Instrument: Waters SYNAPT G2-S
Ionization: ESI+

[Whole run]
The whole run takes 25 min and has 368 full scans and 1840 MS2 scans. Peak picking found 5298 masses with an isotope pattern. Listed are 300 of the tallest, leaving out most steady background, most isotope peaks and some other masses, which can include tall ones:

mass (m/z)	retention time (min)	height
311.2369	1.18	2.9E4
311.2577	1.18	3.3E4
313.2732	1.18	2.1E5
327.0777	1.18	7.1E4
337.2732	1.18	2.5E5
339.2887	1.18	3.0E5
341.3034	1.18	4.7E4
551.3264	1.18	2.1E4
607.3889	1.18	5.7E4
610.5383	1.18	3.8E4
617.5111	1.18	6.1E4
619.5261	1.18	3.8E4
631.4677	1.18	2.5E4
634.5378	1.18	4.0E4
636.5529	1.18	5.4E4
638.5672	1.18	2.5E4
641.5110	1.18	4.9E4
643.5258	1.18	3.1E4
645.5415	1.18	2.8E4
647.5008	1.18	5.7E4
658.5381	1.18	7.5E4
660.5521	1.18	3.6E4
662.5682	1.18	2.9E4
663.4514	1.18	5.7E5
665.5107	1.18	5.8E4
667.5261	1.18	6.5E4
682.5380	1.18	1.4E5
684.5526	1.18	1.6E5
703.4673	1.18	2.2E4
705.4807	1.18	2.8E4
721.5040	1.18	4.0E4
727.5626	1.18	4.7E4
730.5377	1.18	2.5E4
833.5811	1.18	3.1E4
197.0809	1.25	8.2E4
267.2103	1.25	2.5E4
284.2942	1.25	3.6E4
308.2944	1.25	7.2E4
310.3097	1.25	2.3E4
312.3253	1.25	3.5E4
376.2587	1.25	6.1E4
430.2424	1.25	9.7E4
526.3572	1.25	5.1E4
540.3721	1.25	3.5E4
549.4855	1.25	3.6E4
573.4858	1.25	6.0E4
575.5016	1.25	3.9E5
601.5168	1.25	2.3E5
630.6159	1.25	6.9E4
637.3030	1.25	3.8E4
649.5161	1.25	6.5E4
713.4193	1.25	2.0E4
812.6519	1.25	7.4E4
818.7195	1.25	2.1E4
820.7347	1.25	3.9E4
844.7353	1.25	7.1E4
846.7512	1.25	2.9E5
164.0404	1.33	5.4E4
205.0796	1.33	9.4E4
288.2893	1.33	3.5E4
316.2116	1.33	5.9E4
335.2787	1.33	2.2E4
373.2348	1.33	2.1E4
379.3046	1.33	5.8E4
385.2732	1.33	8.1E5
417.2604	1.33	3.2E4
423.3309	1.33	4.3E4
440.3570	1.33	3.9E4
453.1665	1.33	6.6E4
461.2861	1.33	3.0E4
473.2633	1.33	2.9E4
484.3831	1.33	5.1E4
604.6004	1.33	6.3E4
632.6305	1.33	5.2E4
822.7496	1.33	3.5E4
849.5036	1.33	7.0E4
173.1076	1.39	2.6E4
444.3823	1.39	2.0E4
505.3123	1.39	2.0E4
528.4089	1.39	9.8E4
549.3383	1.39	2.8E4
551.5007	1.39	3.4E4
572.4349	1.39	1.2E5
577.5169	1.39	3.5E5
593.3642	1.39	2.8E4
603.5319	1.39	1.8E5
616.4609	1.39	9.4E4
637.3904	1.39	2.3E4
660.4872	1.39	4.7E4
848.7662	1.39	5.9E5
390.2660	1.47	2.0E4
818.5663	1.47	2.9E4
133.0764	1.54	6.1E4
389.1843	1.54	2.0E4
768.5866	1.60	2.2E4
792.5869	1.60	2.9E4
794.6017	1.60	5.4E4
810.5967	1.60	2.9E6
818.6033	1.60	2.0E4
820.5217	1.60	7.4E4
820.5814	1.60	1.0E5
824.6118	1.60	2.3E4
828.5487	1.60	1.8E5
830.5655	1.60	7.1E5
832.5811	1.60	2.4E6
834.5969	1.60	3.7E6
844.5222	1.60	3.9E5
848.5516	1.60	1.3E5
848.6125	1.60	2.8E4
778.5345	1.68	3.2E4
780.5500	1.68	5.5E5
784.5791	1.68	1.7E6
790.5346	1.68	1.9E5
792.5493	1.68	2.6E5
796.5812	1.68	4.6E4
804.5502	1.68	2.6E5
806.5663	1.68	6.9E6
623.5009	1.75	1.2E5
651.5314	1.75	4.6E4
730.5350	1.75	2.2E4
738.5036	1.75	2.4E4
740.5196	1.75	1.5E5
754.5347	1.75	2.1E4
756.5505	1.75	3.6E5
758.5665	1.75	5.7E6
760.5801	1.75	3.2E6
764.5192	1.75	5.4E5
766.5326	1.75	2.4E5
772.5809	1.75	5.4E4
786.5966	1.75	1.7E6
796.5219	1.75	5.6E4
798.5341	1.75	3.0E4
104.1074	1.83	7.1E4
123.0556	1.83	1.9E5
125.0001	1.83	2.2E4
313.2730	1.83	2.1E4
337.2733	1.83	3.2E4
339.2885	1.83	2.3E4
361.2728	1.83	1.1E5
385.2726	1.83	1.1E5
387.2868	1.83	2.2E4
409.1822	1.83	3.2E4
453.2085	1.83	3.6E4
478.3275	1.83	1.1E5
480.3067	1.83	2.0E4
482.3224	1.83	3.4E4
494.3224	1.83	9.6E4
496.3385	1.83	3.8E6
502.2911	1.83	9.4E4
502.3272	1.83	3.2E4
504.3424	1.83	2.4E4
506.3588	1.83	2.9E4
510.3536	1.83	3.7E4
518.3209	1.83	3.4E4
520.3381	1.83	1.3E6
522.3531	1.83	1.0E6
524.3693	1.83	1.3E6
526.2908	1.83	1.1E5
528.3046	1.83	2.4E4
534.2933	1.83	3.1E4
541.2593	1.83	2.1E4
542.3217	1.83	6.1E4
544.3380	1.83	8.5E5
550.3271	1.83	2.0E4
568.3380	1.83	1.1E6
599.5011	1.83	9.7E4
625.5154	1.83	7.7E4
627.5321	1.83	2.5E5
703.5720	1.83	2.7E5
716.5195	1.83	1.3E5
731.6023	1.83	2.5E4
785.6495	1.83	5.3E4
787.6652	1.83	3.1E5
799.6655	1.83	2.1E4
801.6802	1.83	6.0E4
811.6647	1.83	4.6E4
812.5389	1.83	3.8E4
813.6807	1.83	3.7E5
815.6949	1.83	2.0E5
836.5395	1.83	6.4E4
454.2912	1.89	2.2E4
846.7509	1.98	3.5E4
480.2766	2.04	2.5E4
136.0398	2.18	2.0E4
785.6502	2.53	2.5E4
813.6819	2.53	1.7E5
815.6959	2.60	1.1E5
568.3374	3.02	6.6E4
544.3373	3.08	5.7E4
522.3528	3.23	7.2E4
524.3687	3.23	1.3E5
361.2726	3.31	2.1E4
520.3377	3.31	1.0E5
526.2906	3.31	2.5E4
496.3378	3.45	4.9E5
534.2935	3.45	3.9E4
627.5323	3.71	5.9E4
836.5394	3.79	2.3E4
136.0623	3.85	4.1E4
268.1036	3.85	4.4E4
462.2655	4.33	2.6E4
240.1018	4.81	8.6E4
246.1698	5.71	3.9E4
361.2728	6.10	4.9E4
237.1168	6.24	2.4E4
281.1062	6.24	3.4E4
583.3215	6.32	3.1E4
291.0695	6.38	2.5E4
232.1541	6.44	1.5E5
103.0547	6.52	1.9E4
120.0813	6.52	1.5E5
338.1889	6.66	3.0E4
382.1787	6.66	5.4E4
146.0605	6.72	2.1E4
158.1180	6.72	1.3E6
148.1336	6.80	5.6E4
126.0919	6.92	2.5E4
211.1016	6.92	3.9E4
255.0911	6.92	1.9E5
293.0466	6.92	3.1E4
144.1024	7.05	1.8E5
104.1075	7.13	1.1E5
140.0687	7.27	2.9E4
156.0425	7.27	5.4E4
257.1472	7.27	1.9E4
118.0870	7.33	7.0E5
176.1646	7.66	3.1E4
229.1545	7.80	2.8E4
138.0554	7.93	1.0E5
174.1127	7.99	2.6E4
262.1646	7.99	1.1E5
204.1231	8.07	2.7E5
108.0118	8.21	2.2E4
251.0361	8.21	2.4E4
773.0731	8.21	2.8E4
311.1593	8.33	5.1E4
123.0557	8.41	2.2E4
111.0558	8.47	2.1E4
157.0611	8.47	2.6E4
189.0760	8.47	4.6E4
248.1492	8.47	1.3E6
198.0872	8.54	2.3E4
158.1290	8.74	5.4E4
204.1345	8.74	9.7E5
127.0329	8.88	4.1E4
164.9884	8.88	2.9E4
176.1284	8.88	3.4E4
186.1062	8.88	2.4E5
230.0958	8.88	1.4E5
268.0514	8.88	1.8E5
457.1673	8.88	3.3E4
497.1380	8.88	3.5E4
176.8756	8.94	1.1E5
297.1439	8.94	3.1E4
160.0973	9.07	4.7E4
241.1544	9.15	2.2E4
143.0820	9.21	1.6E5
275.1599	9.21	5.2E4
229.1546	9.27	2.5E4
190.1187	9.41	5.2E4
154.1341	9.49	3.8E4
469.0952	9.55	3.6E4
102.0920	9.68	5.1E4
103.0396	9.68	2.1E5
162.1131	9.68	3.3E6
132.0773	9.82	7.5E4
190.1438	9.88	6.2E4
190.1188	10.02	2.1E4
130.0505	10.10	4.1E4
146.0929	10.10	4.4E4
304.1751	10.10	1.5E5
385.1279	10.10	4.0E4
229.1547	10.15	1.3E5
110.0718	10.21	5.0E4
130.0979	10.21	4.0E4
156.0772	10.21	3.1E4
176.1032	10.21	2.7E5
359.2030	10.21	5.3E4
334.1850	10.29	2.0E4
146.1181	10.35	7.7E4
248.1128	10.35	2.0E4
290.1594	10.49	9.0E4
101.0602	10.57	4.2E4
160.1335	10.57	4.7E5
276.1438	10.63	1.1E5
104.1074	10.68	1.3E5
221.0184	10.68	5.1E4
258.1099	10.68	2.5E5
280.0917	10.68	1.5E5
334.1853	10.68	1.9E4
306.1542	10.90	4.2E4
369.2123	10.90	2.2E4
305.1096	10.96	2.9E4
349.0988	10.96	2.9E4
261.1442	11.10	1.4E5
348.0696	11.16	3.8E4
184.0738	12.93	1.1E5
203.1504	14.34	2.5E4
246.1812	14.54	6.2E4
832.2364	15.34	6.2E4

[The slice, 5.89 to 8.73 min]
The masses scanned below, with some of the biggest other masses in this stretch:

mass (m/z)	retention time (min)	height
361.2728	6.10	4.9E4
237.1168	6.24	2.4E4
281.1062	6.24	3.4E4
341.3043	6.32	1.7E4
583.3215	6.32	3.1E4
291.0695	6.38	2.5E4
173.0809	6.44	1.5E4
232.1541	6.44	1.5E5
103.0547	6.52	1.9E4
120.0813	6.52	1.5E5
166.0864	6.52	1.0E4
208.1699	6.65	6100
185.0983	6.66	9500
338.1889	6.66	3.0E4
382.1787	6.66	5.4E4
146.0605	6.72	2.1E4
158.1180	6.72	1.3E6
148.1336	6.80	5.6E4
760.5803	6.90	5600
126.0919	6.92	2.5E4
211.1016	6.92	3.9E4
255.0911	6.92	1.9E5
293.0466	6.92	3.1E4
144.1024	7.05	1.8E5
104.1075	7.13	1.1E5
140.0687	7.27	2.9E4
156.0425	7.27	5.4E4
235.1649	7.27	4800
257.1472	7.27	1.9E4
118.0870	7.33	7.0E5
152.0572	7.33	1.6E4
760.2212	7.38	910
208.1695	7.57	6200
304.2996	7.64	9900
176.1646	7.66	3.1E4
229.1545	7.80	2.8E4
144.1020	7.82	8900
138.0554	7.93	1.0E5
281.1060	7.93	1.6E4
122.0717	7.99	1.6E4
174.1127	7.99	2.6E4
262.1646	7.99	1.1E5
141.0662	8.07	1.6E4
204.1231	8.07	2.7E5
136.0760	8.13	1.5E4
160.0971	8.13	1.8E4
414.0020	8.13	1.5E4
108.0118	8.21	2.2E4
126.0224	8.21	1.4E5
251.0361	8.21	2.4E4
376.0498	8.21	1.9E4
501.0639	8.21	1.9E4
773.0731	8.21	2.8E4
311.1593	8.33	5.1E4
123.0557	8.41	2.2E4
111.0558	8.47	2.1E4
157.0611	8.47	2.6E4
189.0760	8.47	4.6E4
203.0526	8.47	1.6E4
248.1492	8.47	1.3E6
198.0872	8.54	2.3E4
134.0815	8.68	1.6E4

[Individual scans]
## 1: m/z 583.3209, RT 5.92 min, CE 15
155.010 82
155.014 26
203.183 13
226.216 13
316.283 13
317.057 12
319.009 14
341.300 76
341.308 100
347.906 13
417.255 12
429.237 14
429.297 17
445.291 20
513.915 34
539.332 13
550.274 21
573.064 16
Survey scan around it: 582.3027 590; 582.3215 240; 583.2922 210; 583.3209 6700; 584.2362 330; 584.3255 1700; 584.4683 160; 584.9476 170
Best ion formula, uncertain: C27H52O11P+. This scan alone may not settle the call.

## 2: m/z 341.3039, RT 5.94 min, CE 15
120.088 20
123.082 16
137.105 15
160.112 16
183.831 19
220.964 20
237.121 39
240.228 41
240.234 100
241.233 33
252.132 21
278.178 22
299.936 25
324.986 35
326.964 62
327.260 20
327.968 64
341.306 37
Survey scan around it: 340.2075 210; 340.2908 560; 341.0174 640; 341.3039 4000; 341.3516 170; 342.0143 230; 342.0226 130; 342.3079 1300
By mass alone: 123.082 C8H11O+.

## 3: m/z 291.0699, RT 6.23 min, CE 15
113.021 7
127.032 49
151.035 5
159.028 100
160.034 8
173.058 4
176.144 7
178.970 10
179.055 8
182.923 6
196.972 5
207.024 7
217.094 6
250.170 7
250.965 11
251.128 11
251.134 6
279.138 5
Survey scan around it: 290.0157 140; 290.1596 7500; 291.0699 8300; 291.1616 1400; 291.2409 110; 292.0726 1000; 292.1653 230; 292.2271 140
Likely Inosine, O=c1nc[nH]c2c1ncn2C1OC(CO)C(O)C1O (C10H12N4O5, [M+Na]+). This scan alone may not settle the call. Estimated probability 0.87.
Annotated peaks: 113.021 = C3H6NaO3+ loss of C7H6N4O2 | 151.035 = C3H7N2O5+ loss of C7H5N2Na | 159.028 = C5H4N4NaO+ loss of C5H8O4 | 178.970 = C4N2NaO5+ loss of C6H12N2 | 179.055 = C5H8N4NaO2+ loss of C5H4O3
Chance of each structure for C10H12N4O5 [M+Na]+: Inosine, O=c1nc[nH]c2c1ncn2C1OC(CO)C(O)C1O (0.87) | something else (0.13)

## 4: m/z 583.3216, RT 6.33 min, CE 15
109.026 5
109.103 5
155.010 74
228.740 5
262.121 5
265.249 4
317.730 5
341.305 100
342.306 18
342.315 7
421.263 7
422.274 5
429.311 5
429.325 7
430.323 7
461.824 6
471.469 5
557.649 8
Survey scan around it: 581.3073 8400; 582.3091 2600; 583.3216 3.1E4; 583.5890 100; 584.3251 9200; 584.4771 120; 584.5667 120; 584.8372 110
Tentatively the lipid LPI 18:0 (C27H53O12P, [M+H-H2O]+). Estimated probability 0.60.
Annotated peaks: 155.010 = C3H8O5P+ | 341.305 = C21H41O3+ | 429.311 = C24H46O4P+ loss of C3H6O7

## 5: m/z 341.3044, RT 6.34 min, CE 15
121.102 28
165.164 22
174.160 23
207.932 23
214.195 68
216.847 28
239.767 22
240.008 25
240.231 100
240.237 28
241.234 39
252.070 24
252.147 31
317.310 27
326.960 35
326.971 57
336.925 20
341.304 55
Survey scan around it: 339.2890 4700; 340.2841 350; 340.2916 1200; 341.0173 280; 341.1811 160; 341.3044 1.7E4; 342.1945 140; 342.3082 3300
Appears at about the same time as scan 4, whose fragments include this mass, so it may be a piece broken off in the ion source. From this scan alone: Best ion formula, uncertain: C21H41O3+. May be an in-source fragment. Some main peaks are unassigned, so the spectrum may be mixed.

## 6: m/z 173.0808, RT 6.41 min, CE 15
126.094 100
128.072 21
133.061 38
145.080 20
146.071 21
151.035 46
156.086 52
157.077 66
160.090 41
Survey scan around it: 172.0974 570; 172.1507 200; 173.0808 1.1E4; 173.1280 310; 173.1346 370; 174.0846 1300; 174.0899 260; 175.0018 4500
Best ion formula, uncertain: C8H13O4+. May be an in-source fragment. Some main peaks are unassigned, so the spectrum may be mixed.

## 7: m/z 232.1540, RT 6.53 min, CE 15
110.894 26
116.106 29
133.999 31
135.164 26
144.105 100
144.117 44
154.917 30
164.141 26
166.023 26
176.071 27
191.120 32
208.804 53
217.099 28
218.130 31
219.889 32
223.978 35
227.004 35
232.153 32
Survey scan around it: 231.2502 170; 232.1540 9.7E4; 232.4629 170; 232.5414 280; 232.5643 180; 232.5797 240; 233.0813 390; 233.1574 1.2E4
Best ion formula, uncertain: C11H22NO4+. This scan alone may not settle the call. Some main peaks are unassigned, so the spectrum may be mixed.

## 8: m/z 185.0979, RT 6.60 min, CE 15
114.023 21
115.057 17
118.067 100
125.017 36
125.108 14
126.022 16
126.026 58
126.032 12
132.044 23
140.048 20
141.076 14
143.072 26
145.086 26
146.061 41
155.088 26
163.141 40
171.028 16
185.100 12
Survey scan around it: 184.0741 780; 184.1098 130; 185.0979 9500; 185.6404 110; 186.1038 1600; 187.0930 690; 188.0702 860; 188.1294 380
Mass differences fit CH2O to 155.088. By mass alone: 125.108 C7H13N2+.

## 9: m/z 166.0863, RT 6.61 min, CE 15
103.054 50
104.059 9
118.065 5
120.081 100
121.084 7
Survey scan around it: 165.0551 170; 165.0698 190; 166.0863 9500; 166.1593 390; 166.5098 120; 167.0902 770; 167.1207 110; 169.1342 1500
[M+H]+ of C9H11NO2; probably Phenylalanine, NC(Cc1ccccc1)C(=O)O or a near isomer. Estimated probability 0.73.
Annotated peaks: 103.054 = C8H7+ loss of CH5NO2 | 118.065 = C8H8N+ loss of CH4O2 | 120.081 = C8H10N+ loss of CH2O2
Chance of each structure for C9H11NO2 [M+H]+: Phenylalanine, NC(Cc1ccccc1)C(=O)O (0.46) | something else (0.54)

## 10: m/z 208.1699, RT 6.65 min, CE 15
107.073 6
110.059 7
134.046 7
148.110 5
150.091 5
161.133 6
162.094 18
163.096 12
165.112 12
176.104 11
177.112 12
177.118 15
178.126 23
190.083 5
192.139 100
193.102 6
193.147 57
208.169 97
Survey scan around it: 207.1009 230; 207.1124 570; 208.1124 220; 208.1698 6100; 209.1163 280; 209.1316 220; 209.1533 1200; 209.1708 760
Best ion formula, uncertain: C13H22NO+. This scan alone may not settle the call. Estimated probability 0.73.
Annotated peaks: 110.059 = C6H8NO+ loss of C7H14 | 150.091 = C9H12NO+ loss of C4H10 | 161.133 = C12H17+ loss of CH5NO | 192.139 = C12H18NO+ loss of CH4 | 193.147 = C12H19NO+• | 208.169 = C13H22NO+ (precursor)

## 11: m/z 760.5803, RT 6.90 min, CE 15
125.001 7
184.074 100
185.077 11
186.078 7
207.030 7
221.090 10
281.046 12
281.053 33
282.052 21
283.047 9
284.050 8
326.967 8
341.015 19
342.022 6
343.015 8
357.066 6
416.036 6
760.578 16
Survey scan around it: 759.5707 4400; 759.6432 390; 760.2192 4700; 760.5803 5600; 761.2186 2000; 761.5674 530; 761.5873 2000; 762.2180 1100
Lipid PC 34:1 (C42H82NO8P, [M+H]+); chains and positions are not fixed. The spectrum may be mixed.

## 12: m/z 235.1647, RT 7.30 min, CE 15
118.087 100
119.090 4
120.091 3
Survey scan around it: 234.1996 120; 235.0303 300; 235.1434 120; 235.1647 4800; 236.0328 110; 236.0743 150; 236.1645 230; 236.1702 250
Composition C10H23N2O4+; not identified further. Estimated probability 0.98.
Annotated peaks: 118.087 = C5H12NO2+ loss of C5H11NO2

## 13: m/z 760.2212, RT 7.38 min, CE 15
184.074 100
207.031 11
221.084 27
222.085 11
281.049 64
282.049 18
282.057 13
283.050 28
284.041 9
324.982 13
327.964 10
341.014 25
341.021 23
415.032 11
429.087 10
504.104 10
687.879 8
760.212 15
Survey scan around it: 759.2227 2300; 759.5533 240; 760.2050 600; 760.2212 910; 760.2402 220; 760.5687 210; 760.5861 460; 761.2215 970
Likely siloxane background ion. This scan alone may not settle the call. Estimated probability 0.93. The spectrum may be mixed.

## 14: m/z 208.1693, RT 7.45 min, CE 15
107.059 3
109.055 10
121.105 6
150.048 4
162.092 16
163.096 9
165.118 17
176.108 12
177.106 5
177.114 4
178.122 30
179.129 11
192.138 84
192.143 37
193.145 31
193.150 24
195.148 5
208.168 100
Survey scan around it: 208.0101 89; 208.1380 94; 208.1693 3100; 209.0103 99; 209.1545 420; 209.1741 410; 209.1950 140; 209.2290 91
Best ion formula, uncertain: C13H22NO+. This scan alone may not settle the call. Estimated probability 0.81.
Annotated peaks: 178.122 = C11H16NO+ loss of C2H6 | 192.138 = C12H18NO+ loss of CH4 | 193.145 = C12H19NO+• | 208.168 = C13H22NO+ (precursor)

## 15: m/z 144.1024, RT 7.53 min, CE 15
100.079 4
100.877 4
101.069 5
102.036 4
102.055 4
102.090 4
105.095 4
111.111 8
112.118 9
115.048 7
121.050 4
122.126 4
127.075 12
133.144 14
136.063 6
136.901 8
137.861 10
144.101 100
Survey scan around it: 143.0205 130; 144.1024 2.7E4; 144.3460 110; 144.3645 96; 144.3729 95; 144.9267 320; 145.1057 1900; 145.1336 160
Best ion formula, uncertain: C7H14NO2+. This scan alone may not settle the call.

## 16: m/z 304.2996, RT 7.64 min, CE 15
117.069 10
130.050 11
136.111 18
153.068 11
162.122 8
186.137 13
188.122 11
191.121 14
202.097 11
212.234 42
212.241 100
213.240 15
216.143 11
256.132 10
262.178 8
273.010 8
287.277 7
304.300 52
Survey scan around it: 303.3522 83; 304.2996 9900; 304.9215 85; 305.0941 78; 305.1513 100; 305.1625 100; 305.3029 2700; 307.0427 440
Best ion formula, uncertain: C21H38N+. Some main peaks are unassigned, so the spectrum may be mixed.

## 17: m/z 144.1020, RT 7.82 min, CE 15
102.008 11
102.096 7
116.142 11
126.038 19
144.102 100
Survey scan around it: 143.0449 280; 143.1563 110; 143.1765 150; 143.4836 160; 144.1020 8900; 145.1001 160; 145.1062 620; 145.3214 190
Best ion formula, uncertain: C7H14NO2+.

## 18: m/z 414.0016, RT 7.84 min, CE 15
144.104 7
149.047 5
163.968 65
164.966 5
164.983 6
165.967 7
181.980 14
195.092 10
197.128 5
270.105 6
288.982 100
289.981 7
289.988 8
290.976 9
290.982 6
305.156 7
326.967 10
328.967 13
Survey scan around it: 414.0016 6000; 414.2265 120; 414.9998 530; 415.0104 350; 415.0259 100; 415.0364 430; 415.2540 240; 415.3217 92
Likely inorganic or metal-containing ion. This scan alone may not settle the call. Estimated probability 0.78.

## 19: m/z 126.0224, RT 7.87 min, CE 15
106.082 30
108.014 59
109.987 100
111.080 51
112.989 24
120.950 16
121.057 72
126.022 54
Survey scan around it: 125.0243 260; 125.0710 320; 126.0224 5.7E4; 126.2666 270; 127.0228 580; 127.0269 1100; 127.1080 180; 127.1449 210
Composition C2H8NO3S+; not identified further. This scan alone may not settle the call. Some main peaks are unassigned, so the spectrum may be mixed.

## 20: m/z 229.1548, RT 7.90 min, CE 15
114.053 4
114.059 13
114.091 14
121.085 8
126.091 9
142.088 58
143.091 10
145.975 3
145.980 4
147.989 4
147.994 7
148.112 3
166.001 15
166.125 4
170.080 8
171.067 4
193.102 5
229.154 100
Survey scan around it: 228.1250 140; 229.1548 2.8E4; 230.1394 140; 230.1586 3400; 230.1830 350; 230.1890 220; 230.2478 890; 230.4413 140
Composition C11H21N2O3+; not identified further. This scan alone may not settle the call.

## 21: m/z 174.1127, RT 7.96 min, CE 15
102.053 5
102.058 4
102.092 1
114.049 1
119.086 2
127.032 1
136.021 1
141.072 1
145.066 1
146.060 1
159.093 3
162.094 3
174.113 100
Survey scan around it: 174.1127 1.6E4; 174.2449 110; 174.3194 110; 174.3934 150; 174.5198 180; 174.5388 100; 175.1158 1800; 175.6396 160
By mass alone: 102.092 C5H12NO+.

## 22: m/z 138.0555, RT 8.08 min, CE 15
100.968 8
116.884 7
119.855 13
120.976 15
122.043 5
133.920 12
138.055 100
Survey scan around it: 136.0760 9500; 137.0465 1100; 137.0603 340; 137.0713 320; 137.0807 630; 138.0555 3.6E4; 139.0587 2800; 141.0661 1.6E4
Best ion formula, uncertain: C7H8NO2+. This scan alone may not settle the call.

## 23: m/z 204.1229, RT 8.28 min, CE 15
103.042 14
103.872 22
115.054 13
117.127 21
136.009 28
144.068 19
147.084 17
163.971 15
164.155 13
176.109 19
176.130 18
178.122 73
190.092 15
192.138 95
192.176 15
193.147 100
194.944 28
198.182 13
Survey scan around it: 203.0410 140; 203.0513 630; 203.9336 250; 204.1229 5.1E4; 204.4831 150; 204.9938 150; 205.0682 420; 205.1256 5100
Best ion formula, uncertain: C9H18NO4+. This scan alone may not settle the call. Some main peaks are unassigned, so the spectrum may be mixed.

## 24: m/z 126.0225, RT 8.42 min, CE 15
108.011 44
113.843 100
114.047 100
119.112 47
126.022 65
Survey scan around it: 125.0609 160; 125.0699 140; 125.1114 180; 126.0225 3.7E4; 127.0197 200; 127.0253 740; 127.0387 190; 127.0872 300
Best ion formula, uncertain: C2H8NO3S+. This scan alone may not settle the call. Some main peaks are unassigned, so the spectrum may be mixed.

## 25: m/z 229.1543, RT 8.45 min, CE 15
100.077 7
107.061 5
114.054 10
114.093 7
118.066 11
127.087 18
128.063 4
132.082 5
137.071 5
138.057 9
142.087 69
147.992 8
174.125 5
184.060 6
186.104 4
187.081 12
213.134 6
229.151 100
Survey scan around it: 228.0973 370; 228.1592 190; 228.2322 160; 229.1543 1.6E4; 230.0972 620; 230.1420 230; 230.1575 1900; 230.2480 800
Formula candidates: C11H21N2O3+ 0.58. The first would be C11H20N2O3 as [M+H]+. Under C11H21N2O3+: peaks explained: 142.087 C7H12NO2+, 132.082 C9H10N+, 127.087 C6H11N2O+, 118.066 C8H8N+, 114.093 C6H12NO+, 114.054 C5H8NO2+, 107.061 C6H7N2+, 100.077 C5H10NO+.

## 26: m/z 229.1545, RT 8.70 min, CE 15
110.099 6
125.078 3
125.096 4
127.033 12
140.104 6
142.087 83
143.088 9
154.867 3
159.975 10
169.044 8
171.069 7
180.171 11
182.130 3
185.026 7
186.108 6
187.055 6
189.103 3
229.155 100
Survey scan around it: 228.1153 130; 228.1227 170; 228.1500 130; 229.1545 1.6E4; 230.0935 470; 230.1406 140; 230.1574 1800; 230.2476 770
Formula candidates: C11H21N2O3+ 0.12.

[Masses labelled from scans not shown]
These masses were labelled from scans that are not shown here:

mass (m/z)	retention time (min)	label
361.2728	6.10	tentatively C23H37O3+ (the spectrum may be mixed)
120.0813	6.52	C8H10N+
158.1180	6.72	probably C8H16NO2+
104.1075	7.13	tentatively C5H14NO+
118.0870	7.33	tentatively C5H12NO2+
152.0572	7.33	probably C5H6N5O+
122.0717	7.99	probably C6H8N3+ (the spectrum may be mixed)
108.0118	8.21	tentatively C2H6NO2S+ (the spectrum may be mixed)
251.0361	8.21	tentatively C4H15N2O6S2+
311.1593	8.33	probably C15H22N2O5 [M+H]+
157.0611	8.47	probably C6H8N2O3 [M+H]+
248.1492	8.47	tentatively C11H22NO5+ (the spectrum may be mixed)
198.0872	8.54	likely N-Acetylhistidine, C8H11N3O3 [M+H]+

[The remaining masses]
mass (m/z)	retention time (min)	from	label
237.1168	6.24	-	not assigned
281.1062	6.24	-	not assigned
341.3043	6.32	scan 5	tentatively C21H41O3+ (the spectrum may be mixed)
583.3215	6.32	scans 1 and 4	tentatively LPI 18:0, C27H53O12P [M+H-H2O]+
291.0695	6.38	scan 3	likely Inosine, C10H12N4O5 [M+Na]+
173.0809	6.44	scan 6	tentatively C8H13O4+ (the spectrum may be mixed)
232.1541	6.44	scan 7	tentatively C11H22NO4+ (the spectrum may be mixed)
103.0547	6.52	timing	probably an in-source fragment of the molecule that gives 166.0864 (likely Phenylalanine or an isomer)
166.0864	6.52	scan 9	likely Phenylalanine or an isomer, C9H11NO2 [M+H]+
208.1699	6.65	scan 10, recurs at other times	tentatively C13H22NO+ (perhaps background, or a peak's tail)
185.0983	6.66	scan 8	not assigned
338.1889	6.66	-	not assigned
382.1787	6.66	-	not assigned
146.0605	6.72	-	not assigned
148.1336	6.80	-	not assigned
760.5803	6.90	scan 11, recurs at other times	likely PC 34:1, C42H82NO8P [M+H]+ (the spectrum may be mixed) (perhaps background, or a peak's tail)
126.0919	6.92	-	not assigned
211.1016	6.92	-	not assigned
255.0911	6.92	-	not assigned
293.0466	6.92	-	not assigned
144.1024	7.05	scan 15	tentatively C7H14NO2+
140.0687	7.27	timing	probably [M+Na]+ of the molecule that gives 118.0870 (tentatively C5H11NO2)
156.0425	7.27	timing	probably [M+K]+ of the molecule that gives 118.0870 (tentatively C5H11NO2)
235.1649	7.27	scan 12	C10H23N2O4+
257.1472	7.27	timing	probably [2M+Na]+ of the molecule that gives 118.0870 (tentatively C5H11NO2)
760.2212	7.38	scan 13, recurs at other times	probably a siloxane background ion (perhaps background, or a peak's tail)
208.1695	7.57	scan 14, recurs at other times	tentatively C13H22NO+ (perhaps background, or a peak's tail)
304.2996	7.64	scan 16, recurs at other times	tentatively C21H38N+ (the spectrum may be mixed) (perhaps background, or a peak's tail)
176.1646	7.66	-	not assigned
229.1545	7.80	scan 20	probably C11H21N2O3+
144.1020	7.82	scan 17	tentatively C7H14NO2+
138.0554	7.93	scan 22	tentatively C7H8NO2+
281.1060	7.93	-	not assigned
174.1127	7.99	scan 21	not assigned
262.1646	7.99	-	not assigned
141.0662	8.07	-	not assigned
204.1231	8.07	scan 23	tentatively C9H18NO4+ (the spectrum may be mixed)
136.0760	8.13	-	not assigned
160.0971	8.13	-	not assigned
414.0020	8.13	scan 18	probably an inorganic or metal-containing ion
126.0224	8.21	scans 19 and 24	probably C2H8NO3S+ (the spectrum may be mixed)
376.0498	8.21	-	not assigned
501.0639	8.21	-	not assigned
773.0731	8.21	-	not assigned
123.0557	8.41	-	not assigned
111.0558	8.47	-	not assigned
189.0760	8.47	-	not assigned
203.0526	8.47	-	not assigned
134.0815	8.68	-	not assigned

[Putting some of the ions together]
- At 6.52 min, 2 masses probably come from one molecule, likely Phenylalanine or an isomer (C9H11NO2): 166.0864 [M+H]+ and 103.0547 fragment.
- At 7.33 min, 4 masses probably come from one molecule, C5H11NO2: 118.0870 [M+H]+, 140.0687 [M+Na]+, 156.0425 [M+K]+ and 257.1472 [2M+Na]+.